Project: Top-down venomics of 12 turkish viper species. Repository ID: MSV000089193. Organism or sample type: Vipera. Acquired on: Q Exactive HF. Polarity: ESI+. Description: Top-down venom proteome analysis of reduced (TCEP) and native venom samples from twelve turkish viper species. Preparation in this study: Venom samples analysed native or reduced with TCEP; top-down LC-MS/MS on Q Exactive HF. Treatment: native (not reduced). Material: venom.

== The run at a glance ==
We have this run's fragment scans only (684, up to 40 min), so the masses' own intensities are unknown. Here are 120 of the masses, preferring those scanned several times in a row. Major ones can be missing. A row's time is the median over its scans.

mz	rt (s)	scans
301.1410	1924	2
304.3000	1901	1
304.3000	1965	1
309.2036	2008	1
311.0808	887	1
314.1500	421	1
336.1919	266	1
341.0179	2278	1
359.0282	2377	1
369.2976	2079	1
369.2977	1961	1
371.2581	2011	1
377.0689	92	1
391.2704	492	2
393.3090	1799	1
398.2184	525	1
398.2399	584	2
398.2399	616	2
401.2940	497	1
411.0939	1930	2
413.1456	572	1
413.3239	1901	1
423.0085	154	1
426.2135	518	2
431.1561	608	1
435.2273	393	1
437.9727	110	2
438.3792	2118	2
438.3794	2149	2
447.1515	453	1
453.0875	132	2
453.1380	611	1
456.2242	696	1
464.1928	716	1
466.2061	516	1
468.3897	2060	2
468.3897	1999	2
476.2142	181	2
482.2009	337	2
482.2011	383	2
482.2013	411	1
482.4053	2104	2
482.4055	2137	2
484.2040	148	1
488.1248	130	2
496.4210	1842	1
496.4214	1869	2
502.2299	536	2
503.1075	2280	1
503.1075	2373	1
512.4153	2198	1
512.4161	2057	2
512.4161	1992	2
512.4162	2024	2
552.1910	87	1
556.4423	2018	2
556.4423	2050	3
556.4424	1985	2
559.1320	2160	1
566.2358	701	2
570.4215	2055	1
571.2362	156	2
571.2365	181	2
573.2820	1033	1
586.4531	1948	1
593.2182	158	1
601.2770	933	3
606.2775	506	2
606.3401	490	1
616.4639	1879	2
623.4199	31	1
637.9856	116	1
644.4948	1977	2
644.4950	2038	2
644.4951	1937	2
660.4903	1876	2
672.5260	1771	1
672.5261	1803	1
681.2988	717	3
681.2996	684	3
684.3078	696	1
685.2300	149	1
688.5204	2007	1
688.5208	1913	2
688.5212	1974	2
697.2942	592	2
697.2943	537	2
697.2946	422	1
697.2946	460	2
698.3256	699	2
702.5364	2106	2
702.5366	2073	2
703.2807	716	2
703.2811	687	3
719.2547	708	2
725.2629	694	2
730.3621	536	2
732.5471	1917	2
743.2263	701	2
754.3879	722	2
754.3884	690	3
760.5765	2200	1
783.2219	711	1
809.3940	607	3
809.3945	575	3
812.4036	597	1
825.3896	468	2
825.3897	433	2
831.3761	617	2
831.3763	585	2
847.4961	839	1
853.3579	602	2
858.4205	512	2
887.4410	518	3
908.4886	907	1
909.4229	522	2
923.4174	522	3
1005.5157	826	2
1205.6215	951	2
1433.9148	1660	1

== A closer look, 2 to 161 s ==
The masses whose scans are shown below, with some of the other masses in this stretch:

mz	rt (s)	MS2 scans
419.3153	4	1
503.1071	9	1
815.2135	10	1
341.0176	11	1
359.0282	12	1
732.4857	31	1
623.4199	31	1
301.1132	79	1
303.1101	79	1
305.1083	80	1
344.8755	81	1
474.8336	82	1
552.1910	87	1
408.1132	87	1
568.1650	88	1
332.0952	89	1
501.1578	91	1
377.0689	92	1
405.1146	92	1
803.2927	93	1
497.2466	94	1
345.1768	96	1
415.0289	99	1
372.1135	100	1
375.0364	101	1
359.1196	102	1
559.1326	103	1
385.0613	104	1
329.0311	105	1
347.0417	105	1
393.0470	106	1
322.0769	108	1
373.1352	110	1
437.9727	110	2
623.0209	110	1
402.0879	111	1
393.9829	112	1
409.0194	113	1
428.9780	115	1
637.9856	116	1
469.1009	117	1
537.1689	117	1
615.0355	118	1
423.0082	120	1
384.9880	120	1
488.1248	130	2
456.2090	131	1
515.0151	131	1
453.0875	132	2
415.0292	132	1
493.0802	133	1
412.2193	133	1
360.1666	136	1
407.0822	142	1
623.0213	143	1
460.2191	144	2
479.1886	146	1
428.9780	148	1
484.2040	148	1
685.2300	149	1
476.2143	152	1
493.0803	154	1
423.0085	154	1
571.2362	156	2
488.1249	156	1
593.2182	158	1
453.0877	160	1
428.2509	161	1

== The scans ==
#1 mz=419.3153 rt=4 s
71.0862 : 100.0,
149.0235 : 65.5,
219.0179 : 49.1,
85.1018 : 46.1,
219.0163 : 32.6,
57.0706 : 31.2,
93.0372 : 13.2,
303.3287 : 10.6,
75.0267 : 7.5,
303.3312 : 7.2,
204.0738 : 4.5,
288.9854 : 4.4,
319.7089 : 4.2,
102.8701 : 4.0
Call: Likely formula C26H42O4 ([M+H]+, ion C26H43O4+). (p = 0.98).
Annotated peaks:
  57.0706 C4H9+
  71.0862 C5H11+
  85.1018 C6H13+
  149.0235 C8H5O3+

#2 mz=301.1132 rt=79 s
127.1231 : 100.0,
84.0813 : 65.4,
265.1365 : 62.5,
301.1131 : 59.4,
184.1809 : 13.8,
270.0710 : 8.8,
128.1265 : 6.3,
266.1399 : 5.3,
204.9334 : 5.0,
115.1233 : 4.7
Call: Losses from the precursor: HCl to 265.1365. Low-mass fragments fit 84.0813 C5H10N+.

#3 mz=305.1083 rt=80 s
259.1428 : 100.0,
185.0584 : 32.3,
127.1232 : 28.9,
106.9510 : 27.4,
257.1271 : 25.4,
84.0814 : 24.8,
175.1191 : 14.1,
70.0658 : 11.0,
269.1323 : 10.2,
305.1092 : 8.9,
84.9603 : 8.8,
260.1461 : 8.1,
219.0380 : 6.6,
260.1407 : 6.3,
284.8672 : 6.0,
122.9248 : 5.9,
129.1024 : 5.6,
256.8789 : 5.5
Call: Losses from the precursor: HCl to 269.1323. Low-mass fragments fit 84.0814 C5H10N+, 70.0658 C4H8N+.

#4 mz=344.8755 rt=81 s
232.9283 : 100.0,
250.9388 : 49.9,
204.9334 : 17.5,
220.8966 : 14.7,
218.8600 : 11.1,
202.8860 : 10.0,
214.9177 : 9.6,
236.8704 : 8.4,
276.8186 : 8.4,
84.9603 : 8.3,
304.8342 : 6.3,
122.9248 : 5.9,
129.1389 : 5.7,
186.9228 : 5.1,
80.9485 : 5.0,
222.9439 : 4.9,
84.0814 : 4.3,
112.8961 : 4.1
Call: Reads as inorganic or metal-containing ion. (p = 0.80)

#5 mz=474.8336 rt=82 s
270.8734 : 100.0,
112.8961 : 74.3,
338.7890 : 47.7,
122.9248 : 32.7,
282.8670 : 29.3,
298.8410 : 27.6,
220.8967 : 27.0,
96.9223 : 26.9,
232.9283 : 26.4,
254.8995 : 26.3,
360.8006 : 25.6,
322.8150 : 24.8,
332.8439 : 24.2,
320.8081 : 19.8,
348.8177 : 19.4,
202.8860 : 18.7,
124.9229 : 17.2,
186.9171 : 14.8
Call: Reads as inorganic or metal-containing ion. (p = 0.65)

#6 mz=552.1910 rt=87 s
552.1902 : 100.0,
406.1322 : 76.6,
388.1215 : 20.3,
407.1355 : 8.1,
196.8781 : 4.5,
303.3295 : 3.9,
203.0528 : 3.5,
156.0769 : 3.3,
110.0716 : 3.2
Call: Likely formula C20H35NO15 ([M+Na]+, ion C20H35NNaO15+). (p = 0.96). Class: Organooxygen compounds.
Annotated peaks:
  203.0528 C6H12NaO6+
  388.1215 C14H23NNaO10+ (loss of C6H12O5)
  406.1322 C14H25NNaO11+ (loss of C6H10O4)
  552.1902 C20H35NNaO15+ (precursor)
Structure candidates for C20H35NO15 [M+Na]+, most likely first:
  Glycan Le-X Trisaccharide, CC(=O)NC1C(O)OC(CO)C(OC2OC(CO)C(O)C(O)C2O)C1OC1OC(C)C(O)C(O)C1O, p=0.06
  CC(=O)NC(C=O)C(OC1OC(CO)C(O)C(O)C1O)C(OC1OC(C)C(O)C(O)C1O)C(O)CO, p=0.04
  something else, p=0.90

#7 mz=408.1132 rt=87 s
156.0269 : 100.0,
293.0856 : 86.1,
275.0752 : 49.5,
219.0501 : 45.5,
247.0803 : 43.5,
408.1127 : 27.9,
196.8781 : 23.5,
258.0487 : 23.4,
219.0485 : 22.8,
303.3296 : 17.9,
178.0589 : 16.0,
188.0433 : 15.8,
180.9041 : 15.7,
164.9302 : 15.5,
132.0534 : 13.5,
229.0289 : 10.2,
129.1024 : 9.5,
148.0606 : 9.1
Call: Likely formula C14H19N5O8 ([M+Na]+, ion C14H19N5NaO8+). (p = 0.96).
Annotated peaks:
  129.1024 C6H13N2O+
  132.0534 C5H7N3Na+
  156.0269 C4H7NNaO4+
  178.0589 C6H9N3NaO2+
  188.0433 C7H7N3NaO2+
  219.0485 C6H12NaO7+ (loss of C8H7N5O)
  293.0856 C10H14N4NaO5+ (loss of C4H5NO3)
  408.1127 C14H19N5NaO8+ (precursor)
Structure candidates for C14H19N5O8 [M+Na]+, most likely first:
  NC(CC(=O)O)C(=O)NC(Cc1cnc[nH]1)C(=O)NC(CC(=O)O)C(=O)O, p=0.50
  something else, p=0.50

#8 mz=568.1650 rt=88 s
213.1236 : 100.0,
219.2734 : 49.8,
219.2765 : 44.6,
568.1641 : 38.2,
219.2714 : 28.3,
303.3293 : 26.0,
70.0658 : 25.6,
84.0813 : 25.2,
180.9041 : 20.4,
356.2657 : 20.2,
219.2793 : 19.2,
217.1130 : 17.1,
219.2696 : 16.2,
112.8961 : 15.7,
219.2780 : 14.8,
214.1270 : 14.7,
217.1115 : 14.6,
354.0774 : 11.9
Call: Elutes with scan 6, and together they fit one molecule, C20H35NO15, as [M+Na]+ there and [M+K]+ here. From this scan alone: Low-mass fragments fit 84.0813 C5H10N+, 70.0658 C4H8N+.

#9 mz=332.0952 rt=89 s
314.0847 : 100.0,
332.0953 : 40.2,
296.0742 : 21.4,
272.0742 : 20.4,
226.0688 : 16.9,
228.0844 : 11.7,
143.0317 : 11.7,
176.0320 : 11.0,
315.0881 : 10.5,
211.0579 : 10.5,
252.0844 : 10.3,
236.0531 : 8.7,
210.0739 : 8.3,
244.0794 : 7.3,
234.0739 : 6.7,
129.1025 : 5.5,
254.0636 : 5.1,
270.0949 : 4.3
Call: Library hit: N-acetylneuraminate; C11H19NO9; [M+Na]+; CC(O)=NC1C(O)CC(O)(C(=O)O)OC1C(O)C(O)CO.
Annotated peaks:
  143.0317 C4H8NaO4+ (loss of C7H11NO5)
  210.0739 C8H13NNaO4+ (loss of C3H6O5)
  211.0579 C8H12NaO5+ (loss of C3H7NO4)
  226.0688 C8H13NNaO5+ (loss of C3H6O4)
  228.0844 C8H15NNaO5+ (loss of C3H4O4)
  244.0794 C8H15NNaO6+ (loss of C3H4O3)
  252.0844 C10H15NNaO5+ (loss of CH4O4)
  254.0636 C9H13NNaO6+ (loss of C2H6O3)
  270.0949 C10H17NNaO6+ (loss of CH2O3)
  272.0742 C9H15NNaO7+ (loss of C2H4O2)
  314.0847 C11H17NNaO8+ (loss of H2O)
  332.0953 C11H19NNaO9+ (precursor)

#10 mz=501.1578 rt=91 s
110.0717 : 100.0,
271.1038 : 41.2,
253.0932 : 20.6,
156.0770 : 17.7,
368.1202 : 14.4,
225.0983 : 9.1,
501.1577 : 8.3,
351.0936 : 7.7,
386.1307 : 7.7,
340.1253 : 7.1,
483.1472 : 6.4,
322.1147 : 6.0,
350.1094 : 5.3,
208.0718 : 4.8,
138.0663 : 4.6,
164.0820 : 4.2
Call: Best ion formula, uncertain: C18H25N6O11+. (p = 0.63).
Annotated peaks:
  110.0717 C5H8N3+
  138.0663 C6H8N3O+
  156.0770 C6H10N3O2+
  164.0820 C8H10N3O+
  208.0718 C9H10N3O3+
  386.1307 C14H20N5O8+ (loss of C4H5NO3)
  483.1472 C18H23N6O10+ (loss of H2O)
  501.1577 C18H25N6O11+ (precursor)
Structure candidates for C18H24N6O11 [M+H]+, most likely first:
  NC(CC(=O)O)C(=O)NC(CC(=O)O)C(=O)NC(Cc1cnc[nH]1)C(=O)NC(CC(=O)O)C(=O)O (in silico), p=0.05
  NC(CC(=O)O)C(=O)NC(CC(=O)O)C(=O)NC(CC(=O)O)C(=O)NC(Cc1cnc[nH]1)C(=O)O (in silico), p=0.04
  NC(Cc1cnc[nH]1)C(=O)NC(CC(=O)O)C(=O)NC(CC(=O)O)C(=O)NC(CC(=O)O)C(=O)O (in silico), p=0.03
  something else, p=0.88

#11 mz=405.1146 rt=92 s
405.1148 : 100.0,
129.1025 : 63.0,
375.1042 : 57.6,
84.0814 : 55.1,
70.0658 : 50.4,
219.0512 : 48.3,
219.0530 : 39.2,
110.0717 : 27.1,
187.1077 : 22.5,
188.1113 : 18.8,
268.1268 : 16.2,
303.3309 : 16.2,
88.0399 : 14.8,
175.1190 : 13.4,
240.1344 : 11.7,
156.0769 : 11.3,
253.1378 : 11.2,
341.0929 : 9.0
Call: Losses from the precursor: CH2O to 375.1042. Low-mass fragments fit 156.0769 C6H10N3O2+, 129.1025 C6H13N2O+, 110.0717 C5H8N3+, 88.0399 C3H6NO2+, 84.0814 C5H10N+, 70.0658 C4H8N+. Formula candidates: C18H22N4O3PS+, score 0.38.

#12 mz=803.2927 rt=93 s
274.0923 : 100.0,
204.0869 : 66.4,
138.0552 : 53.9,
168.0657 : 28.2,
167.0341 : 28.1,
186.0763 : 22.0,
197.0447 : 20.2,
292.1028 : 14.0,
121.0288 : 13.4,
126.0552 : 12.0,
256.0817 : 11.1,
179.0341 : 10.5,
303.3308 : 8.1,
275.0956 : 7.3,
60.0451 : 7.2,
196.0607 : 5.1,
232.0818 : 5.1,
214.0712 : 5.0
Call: Likely formula C31H52N2O23 ([M+H-H2O]+, ion C31H51N2O22+). (p = 0.99).
Annotated peaks:
  60.0451 C2H6NO+
  121.0288 C7H5O2+
  126.0552 C6H8NO2+
  138.0552 C7H8NO2+
  167.0341 C8H7O4+
  168.0657 C8H10NO3+
  179.0341 C9H7O4+
  186.0763 C8H12NO4+
  196.0607 C9H10NO4+
  197.0447 C9H9O5+
  204.0869 C8H14NO5+
  214.0712 C9H12NO5+
  232.0818 C9H14NO6+
  256.0817 C11H14NO6+
  274.0923 C11H16NO7+
  292.1028 C11H18NO8+

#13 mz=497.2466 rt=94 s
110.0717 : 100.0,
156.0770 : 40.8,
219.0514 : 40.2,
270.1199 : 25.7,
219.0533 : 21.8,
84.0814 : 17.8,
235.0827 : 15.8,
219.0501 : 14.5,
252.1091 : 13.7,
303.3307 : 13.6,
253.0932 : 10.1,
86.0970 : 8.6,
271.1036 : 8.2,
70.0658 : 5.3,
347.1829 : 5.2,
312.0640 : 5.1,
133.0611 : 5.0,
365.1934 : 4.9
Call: Best ion formula, uncertain: C20H33N8O7+. (p = 0.60).
Annotated peaks:
  70.0658 C4H8N+
  84.0814 C5H10N+
  86.0970 C5H12N+
  110.0717 C5H8N3+
  133.0611 C4H9N2O3+
  156.0770 C6H10N3O2+
  219.0501 C8H11O7+
  219.0533 C11H9NO4+•
  253.0932 C10H13N4O4+
  270.1199 C10H16N5O4+
  365.1934 C16H25N6O4+ (loss of C4H8N2O3)

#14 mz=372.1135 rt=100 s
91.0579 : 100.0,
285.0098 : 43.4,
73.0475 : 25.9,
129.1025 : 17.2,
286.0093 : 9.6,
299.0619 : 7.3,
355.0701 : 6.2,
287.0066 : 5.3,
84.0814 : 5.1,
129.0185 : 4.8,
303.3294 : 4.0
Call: Low-mass fragments fit 129.1025 C6H13N2O+, 84.0814 C5H10N+.

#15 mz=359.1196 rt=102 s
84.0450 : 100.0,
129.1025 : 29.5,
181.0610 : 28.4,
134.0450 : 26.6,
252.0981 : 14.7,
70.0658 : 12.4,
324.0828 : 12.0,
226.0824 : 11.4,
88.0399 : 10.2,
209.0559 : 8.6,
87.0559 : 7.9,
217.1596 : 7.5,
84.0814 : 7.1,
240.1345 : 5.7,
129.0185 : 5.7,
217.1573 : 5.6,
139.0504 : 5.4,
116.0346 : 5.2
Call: Likely formula C13H18N4O8 ([M+H]+, ion C13H19N4O8+). (p = 0.98).
Annotated peaks:
  70.0658 C4H8N+
  84.0450 C4H6NO+
  84.0814 C5H10N+
  87.0559 C3H7N2O+
  88.0399 C3H6NO2+
  116.0346 C4H6NO3+
  129.0185 C5H5O4+
  129.1025 C6H13N2O+
  134.0450 C4H8NO4+
  139.0504 C6H7N2O2+
  181.0610 C8H9N2O3+ (loss of C5H10N2O5)
  209.0559 C9H9N2O4+ (loss of C4H10N2O4)
  226.0824 C9H12N3O4+ (loss of C4H7NO4)
  240.1345 C11H18N3O3+ (loss of C2HNO5)
  252.0981 C11H14N3O4+ (loss of C2H5NO4)
  324.0828 C13H14N3O7+ (loss of H2O + NH3)
Structure candidates for C13H18N4O8 [M+H]+, most likely first:
  NC(=O)CC(NC(=O)C1CCC(=O)N1)C(=O)NC(CC(=O)O)C(=O)O (in silico), p=0.21
  something else, p=0.79

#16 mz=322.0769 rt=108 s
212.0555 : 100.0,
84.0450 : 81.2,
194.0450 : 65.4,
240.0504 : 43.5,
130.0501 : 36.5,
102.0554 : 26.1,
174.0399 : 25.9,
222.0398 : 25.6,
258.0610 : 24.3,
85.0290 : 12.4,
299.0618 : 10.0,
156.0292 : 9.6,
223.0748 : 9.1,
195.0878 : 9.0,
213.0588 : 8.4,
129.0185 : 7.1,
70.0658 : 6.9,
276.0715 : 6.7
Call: Likely formula C11H15NO10 ([M+H]+, ion C11H16NO10+). (p = 0.98).
Annotated peaks:
  70.0658 C4H8N+
  84.0450 C4H6NO+
  85.0290 C4H5O2+
  102.0554 C4H8NO2+
  129.0185 C5H5O4+ (loss of C6H11NO6)
  130.0501 C5H8NO3+ (loss of C6H8O7)
  156.0292 C6H6NO4+ (loss of C5H10O6)
  174.0399 C6H8NO5+ (loss of C5H8O5)
  194.0450 C9H8NO4+
  212.0555 C9H10NO5+ (loss of C2H6O5)
  222.0398 C10H8NO5+
  240.0504 C10H10NO6+
  258.0610 C10H12NO7+ (loss of CH2O2 + H2O)
  276.0715 C10H14NO8+ (loss of CH2O2)

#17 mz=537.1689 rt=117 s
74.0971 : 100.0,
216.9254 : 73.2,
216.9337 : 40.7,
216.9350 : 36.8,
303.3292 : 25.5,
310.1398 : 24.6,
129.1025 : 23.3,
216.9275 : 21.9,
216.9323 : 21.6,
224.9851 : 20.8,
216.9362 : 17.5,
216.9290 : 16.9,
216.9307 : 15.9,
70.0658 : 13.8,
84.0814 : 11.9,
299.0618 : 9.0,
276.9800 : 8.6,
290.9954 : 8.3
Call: Low-mass fragments fit 129.1025 C6H13N2O+, 84.0814 C5H10N+, 74.0971 C4H12N+, 70.0658 C4H8N+.

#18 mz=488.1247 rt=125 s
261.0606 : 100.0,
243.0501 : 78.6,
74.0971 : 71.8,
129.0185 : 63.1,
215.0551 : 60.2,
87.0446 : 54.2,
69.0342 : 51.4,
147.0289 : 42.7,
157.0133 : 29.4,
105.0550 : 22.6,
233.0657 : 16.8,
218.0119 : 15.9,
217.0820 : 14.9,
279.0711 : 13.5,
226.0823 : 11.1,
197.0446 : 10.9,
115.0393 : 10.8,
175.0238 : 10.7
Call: Ion formula C16H26NO16+; adduct and structure open. (p = 0.99).
Annotated peaks:
  69.0342 C4H5O+
  87.0446 C4H7O2+
  105.0550 C4H9O3+
  115.0393 C5H7O3+
  129.0185 C5H5O4+
  147.0289 C5H7O5+
  157.0133 C6H5O5+
  175.0238 C6H7O6+
  197.0446 C9H9O5+
  215.0551 C9H11O6+
  233.0657 C9H13O7+
  243.0501 C10H11O7+
  261.0606 C10H13O8+
  279.0711 C10H15O9+

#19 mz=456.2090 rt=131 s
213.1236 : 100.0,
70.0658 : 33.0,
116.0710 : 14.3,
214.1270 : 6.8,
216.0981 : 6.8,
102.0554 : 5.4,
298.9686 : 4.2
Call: Likely formula C19H29N5O8 ([M+H]+, ion C19H30N5O8+). (p = 0.98).
Annotated peaks:
  70.0658 C4H8N+
  102.0554 C4H8NO2+
  116.0710 C5H10NO2+
  213.1236 C10H17N2O3+
  216.0981 C8H14N3O4+

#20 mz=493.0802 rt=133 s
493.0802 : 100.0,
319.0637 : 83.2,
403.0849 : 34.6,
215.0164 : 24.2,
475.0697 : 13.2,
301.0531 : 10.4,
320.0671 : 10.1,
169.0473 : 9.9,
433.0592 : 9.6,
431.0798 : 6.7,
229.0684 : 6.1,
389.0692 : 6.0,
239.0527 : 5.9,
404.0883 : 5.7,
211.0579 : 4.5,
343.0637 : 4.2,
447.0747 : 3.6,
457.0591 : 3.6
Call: Likely formula C16H22O16 ([M+Na]+, ion C16H22NaO16+). (p = 0.99). Class: Carboxylic acids and derivatives.
Annotated peaks:
  169.0473 C6H10NaO4+
  211.0579 C8H12NaO5+
  215.0164 C6H8NaO7+
  229.0684 C8H14NaO6+
  239.0527 C9H12NaO6+
  301.0531 C10H14NaO9+ (loss of C6H8O7)
  319.0637 C10H16NaO10+ (loss of C6H6O6)
  343.0637 C12H16NaO10+ (loss of C4H6O6)
  389.0692 C13H18NaO12+ (loss of C3H4O4)
  403.0849 C14H20NaO12+ (loss of C2H2O4)
  431.0798 C15H20NaO13+ (loss of CH2O3)
  433.0592 C14H18NaO14+ (loss of C2H4O2)
  447.0747 C15H20NaO14+ (loss of CH2O2)
  475.0697 C16H20NaO15+ (loss of H2O)
  493.0802 C16H22NaO16+ (precursor)
Structure candidates for C16H22O16 [M+Na]+, most likely first:
  O=C(O)CC(O)(CC(=O)OCC(O)C(O)COC(=O)CC(O)(CC(=O)O)C(=O)O)C(=O)O (in silico), p=0.18
  O=C(O)CC(O)(CC(=O)OCC(O)C(CO)OC(=O)CC(O)(CC(=O)O)C(=O)O)C(=O)O (in silico), p=0.03
  something else, p=0.79

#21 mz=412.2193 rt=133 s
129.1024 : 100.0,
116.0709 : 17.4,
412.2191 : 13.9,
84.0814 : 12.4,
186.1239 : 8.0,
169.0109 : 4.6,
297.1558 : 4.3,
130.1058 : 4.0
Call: Likely formula C18H29N5O6 ([M+H]+, ion C18H30N5O6+). (p = 0.98).
Annotated peaks:
  84.0814 C5H10N+
  116.0709 C5H10NO2+
  129.1024 C6H13N2O+
  186.1239 C8H16N3O2+
  297.1558 C13H21N4O4+ (loss of C5H9NO2)
  412.2191 C18H30N5O6+ (precursor)
Structure candidates for C18H29N5O6 [M+H]+, most likely first:
  NCCCCC(NC(=O)CNC(=O)C1CCC(=O)N1)C(=O)N1CCCC1C(=O)O (in silico), p=0.14
  something else, p=0.86

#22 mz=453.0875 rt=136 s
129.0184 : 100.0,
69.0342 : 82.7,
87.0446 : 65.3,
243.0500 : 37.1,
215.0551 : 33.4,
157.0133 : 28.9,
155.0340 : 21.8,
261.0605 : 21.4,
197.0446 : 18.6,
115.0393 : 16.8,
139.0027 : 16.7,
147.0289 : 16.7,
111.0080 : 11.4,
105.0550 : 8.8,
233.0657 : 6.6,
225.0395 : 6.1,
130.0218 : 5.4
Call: Likely formula C16H20O15 ([M+H]+, ion C16H21O15+). (p = 0.81).
Annotated peaks:
  69.0342 C4H5O+
  87.0446 C4H7O2+
  105.0550 C4H9O3+
  111.0080 C5H3O3+
  115.0393 C5H7O3+
  129.0184 C5H5O4+
  147.0289 C5H7O5+
  155.0340 C7H7O4+
  157.0133 C6H5O5+
  197.0446 C9H9O5+
  215.0551 C9H11O6+
  225.0395 C10H9O6+
  233.0657 C9H13O7+
  243.0500 C10H11O7+
  261.0605 C10H13O8+ (loss of C6H8O7)

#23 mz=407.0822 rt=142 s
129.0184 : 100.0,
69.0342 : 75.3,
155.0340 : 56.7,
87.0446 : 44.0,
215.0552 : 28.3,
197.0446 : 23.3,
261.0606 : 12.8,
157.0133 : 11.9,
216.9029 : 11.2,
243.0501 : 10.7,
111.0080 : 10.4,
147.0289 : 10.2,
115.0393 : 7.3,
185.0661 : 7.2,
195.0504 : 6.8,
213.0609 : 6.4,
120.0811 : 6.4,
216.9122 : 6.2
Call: Best ion formula, uncertain: C15H19O13+. (p = 0.81).
Annotated peaks:
  69.0342 C4H5O+
  87.0446 C4H7O2+
  111.0080 C5H3O3+
  115.0393 C5H7O3+
  129.0184 C5H5O4+
  147.0289 C5H7O5+
  155.0340 C7H7O4+
  157.0133 C6H5O5+
  185.0661 C5H13O7+
  195.0504 C6H11O7+
  197.0446 C9H9O5+
  213.0609 C6H13O8+ (loss of C9H6O5)
  215.0552 C9H11O6+ (loss of C6H8O7)
  243.0501 C10H11O7+ (loss of C5H8O6)
  261.0606 C10H13O8+ (loss of C5H6O5)

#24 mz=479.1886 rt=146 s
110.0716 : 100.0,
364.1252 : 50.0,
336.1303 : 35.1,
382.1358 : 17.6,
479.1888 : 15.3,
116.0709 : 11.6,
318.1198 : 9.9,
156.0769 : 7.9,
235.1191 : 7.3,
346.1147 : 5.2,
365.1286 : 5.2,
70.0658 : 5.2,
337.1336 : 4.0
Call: Likely formula C20H26N6O8 ([M+H]+, ion C20H27N6O8+). (p = 0.97). Class: Polypeptides.
Annotated peaks:
  70.0658 C4H8N+
  110.0716 C5H8N3+
  116.0709 C5H10NO2+
  156.0769 C6H10N3O2+
  336.1303 C14H18N5O5+ (loss of C6H9NO3)
  346.1147 C15H16N5O5+ (loss of C5H11NO3)
  364.1252 C15H18N5O6+ (loss of C5H9NO2)
  382.1358 C15H20N5O7+ (loss of C5H7NO)
  479.1888 C20H27N6O8+ (precursor)
Structure candidates for C20H26N6O8 [M+H]+, most likely first:
  O=C(O)CC(NC(=O)C1CCC(=O)N1)C(=O)NC(Cc1cnc[nH]1)C(=O)N1CCCC1C(=O)O (in silico), p=0.13
  something else, p=0.87

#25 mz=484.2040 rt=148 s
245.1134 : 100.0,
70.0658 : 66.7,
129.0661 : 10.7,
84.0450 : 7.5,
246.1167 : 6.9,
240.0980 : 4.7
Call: Likely formula C20H29N5O9 ([M+H]+, ion C20H30N5O9+). (p = 1.00).
Annotated peaks:
  70.0658 C4H8N+
  84.0450 C4H6NO+
  129.0661 C5H9N2O2+
  240.0980 C10H14N3O4+
  245.1134 C10H17N2O5+
Structure candidates for C20H29N5O9 [M+H]+, most likely first:
  NC(=O)CCC(NC(=O)C1CCC(=O)N1)C(=O)N1CCCC1C(=O)NC(CCC(=O)O)C(=O)O (in silico), p=0.19
  something else, p=0.81

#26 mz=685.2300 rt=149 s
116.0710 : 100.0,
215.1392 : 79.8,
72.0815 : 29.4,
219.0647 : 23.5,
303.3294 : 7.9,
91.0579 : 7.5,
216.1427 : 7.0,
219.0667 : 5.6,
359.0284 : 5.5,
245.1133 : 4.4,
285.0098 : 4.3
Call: Low-mass fragments fit 116.0710 C5H10NO2+, 72.0815 C4H10N+.

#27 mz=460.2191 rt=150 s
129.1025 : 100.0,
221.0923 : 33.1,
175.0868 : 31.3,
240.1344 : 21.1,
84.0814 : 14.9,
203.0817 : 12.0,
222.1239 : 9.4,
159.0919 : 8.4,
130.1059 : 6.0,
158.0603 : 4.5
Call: Ion formula C22H30N5O6+; adduct and structure open. (p = 0.92). Class: Carboxylic acids and derivatives.
Annotated peaks:
  84.0814 C5H10N+
  129.1025 C6H13N2O+
  158.0603 C10H8NO+
  159.0919 C10H11N2+
  175.0868 C10H11N2O+
  203.0817 C11H11N2O2+
  221.0923 C11H13N2O3+
  222.1239 C11H16N3O2+
  240.1344 C11H18N3O3+

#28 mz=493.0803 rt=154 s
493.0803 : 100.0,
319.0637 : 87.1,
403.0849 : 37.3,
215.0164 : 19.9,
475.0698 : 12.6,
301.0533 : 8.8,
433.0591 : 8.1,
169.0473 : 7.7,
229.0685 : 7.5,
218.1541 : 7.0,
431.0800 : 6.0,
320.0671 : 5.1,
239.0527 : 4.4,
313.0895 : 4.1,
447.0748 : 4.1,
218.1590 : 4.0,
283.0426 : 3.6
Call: Likely formula C16H22O16 ([M+Na]+, ion C16H22NaO16+). (p = 0.99). Class: Carboxylic acids and derivatives.
Annotated peaks:
  169.0473 C6H10NaO4+
  215.0164 C6H8NaO7+
  229.0685 C8H14NaO6+
  239.0527 C9H12NaO6+
  283.0426 C10H12NaO8+
  301.0533 C10H14NaO9+ (loss of C6H8O7)
  313.0895 C12H18NaO8+ (loss of C4H4O8)
  319.0637 C10H16NaO10+ (loss of C6H6O6)
  403.0849 C14H20NaO12+ (loss of C2H2O4)
  431.0800 C15H20NaO13+ (loss of CH2O3)
  433.0591 C14H18NaO14+ (loss of C2H4O2)
  447.0748 C15H20NaO14+ (loss of CH2O2)
  475.0698 C16H20NaO15+ (loss of H2O)
  493.0803 C16H22NaO16+ (precursor)
Structure candidates for C16H22O16 [M+Na]+, most likely first:
  O=C(O)CC(O)(CC(=O)OCC(O)C(O)COC(=O)CC(O)(CC(=O)O)C(=O)O)C(=O)O (in silico), p=0.18
  O=C(O)CC(O)(CC(=O)OCC(O)C(CO)OC(=O)CC(O)(CC(=O)O)C(=O)O)C(=O)O (in silico), p=0.03
  something else, p=0.79

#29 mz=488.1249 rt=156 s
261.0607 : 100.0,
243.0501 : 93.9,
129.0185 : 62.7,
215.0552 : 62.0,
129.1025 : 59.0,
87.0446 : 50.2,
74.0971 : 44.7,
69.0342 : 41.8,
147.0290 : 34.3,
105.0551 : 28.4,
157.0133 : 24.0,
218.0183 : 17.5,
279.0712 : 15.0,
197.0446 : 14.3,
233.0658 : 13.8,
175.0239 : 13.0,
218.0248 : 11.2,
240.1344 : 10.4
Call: Elutes with scan 28, and together they fit one molecule, C16H22O16, as [M+Na]+ there and [M+NH4]+ here. That would make the ion C16H26NO16+.
Annotated peaks:
  69.0342 C4H5O+
  87.0446 C4H7O2+
  105.0551 C4H9O3+
  129.0185 C5H5O4+
  147.0290 C5H7O5+
  157.0133 C6H5O5+
  175.0239 C6H7O6+
  197.0446 C9H9O5+
  215.0552 C9H11O6+
  233.0658 C9H13O7+
  243.0501 C10H11O7+
  261.0607 C10H13O8+
  279.0712 C10H15O9+

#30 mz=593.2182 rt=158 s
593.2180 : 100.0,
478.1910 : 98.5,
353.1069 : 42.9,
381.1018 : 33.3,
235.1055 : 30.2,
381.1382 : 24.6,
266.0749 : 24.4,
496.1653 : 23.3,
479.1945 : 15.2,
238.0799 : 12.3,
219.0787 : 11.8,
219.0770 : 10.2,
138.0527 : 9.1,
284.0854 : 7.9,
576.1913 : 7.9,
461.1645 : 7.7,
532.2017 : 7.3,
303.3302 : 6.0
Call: Likely formula C23H34N6O11 ([M+Na]+, ion C23H34N6NaO11+). (p = 0.99).
Annotated peaks:
  138.0527 C5H9NNaO2+
  219.0770 C11H11N2O3+
  219.0787 C14H12NaO+
  478.1910 C19H29N5NaO8+ (loss of C4H5NO3)
  496.1653 C18H27N5NaO10+ (loss of C5H7NO)
  532.2017 C22H31N5NaO9+ (loss of CH3NO2)
  576.1913 C23H31N5NaO11+ (loss of NH3)
  593.2180 C23H34N6NaO11+ (precursor)
Structure candidates for C23H34N6O11 [M+Na]+, most likely first:
  NC(=O)CC(NC(=O)C(N)CC(=O)O)C(=O)NC(CCC(=O)O)C(=O)N1CCCC1C(=O)N1CCCC1C(=O)O (in silico), p=0.16
  something else, p=0.84

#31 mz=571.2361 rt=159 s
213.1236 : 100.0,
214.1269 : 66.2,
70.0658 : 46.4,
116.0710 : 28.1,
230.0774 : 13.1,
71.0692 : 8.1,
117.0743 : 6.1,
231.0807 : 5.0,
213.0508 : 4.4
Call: Elutes with scan 30, and together they fit one molecule, C23H34N6O11, as [M+Na]+ there and [M+H]+ here. So this ion is probably C23H35N6O11+.
Annotated peaks:
  70.0658 C4H8N+
  116.0710 C5H10NO2+
  213.0508 C8H9N2O5+
  213.1236 C10H17N2O3+
  230.0774 C8H12N3O5+

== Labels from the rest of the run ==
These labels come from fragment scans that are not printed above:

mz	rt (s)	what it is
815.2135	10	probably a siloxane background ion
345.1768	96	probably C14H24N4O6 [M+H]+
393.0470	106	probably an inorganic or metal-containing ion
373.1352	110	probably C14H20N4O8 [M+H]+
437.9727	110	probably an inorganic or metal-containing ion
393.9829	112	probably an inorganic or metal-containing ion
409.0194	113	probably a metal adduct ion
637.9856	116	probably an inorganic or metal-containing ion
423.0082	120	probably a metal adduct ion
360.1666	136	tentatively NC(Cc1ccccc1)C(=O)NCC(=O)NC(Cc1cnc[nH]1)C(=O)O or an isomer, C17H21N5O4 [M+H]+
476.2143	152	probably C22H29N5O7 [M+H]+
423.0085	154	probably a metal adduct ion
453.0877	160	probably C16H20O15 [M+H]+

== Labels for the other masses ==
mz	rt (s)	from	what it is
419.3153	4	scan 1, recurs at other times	probably C26H42O4 [M+H]+ (perhaps background, or a peak's tail)
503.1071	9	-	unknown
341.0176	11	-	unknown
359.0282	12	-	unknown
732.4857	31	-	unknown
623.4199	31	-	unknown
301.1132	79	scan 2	unknown
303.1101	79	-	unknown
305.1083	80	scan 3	unknown
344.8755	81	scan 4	probably an inorganic or metal-containing ion
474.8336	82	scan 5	probably an inorganic or metal-containing ion
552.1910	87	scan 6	probably C20H35NO15 [M+Na]+
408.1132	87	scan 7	probably C14H19N5O8 [M+Na]+
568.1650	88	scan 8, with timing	probably [M+K]+ of the molecule that gives 552.1910 (C20H35NO15)
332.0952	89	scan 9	putatively N-acetylneuraminate, C11H19NO9 [M+Na]+
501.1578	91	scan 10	tentatively C18H25N6O11+
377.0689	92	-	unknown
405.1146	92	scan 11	unknown
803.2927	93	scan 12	probably C31H52N2O23 [M+H-H2O]+
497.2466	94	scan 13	tentatively C20H33N8O7+
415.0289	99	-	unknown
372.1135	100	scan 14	unknown
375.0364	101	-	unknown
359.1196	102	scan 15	probably C13H18N4O8 [M+H]+
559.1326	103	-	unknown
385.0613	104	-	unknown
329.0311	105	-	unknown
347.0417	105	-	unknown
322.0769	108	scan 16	probably C11H15NO10 [M+H]+
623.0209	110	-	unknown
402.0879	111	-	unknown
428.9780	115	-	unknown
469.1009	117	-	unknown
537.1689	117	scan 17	unknown
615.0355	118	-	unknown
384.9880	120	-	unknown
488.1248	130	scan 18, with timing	probably [M+NH4]+ of the molecule that gives 493.0802 (C16H22O16)
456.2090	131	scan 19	probably C19H29N5O8 [M+H]+
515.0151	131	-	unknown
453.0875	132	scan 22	probably C16H20O15 [M+H]+
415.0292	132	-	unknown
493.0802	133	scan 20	probably C16H22O16 [M+Na]+
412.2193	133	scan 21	probably C18H29N5O6 [M+H]+
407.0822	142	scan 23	tentatively C15H19O13+
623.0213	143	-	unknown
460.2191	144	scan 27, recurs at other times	C22H30N5O6+ (perhaps background, or a peak's tail)
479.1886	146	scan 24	probably C20H26N6O8 [M+H]+
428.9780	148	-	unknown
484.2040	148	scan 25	probably C20H29N5O9 [M+H]+
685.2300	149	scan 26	unknown
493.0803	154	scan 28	probably C16H22O16 [M+Na]+
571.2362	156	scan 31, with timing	probably [M+H]+ of the molecule that gives 593.2182 (C23H34N6O11)
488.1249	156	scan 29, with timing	probably [M+NH4]+ of the molecule that gives 493.0803 (C16H22O16)
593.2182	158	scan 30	probably C23H34N6O11 [M+Na]+
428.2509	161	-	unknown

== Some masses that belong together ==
- At 87 s, 2 masses probably come from one molecule, C20H35NO15: 552.1910 [M+Na]+ and 568.1650 [M+K]+.
- At 133 s, 2 masses probably come from one molecule, C16H22O16: 493.0802 [M+Na]+ and 488.1248 [M+NH4]+.
- At 154 s, 2 masses probably come from one molecule, C16H22O16: 493.0803 [M+Na]+ and 488.1249 [M+NH4]+.
- At 158 s, 2 masses probably come from one molecule, C23H34N6O11: 593.2182 [M+Na]+ and 571.2362 [M+H]+.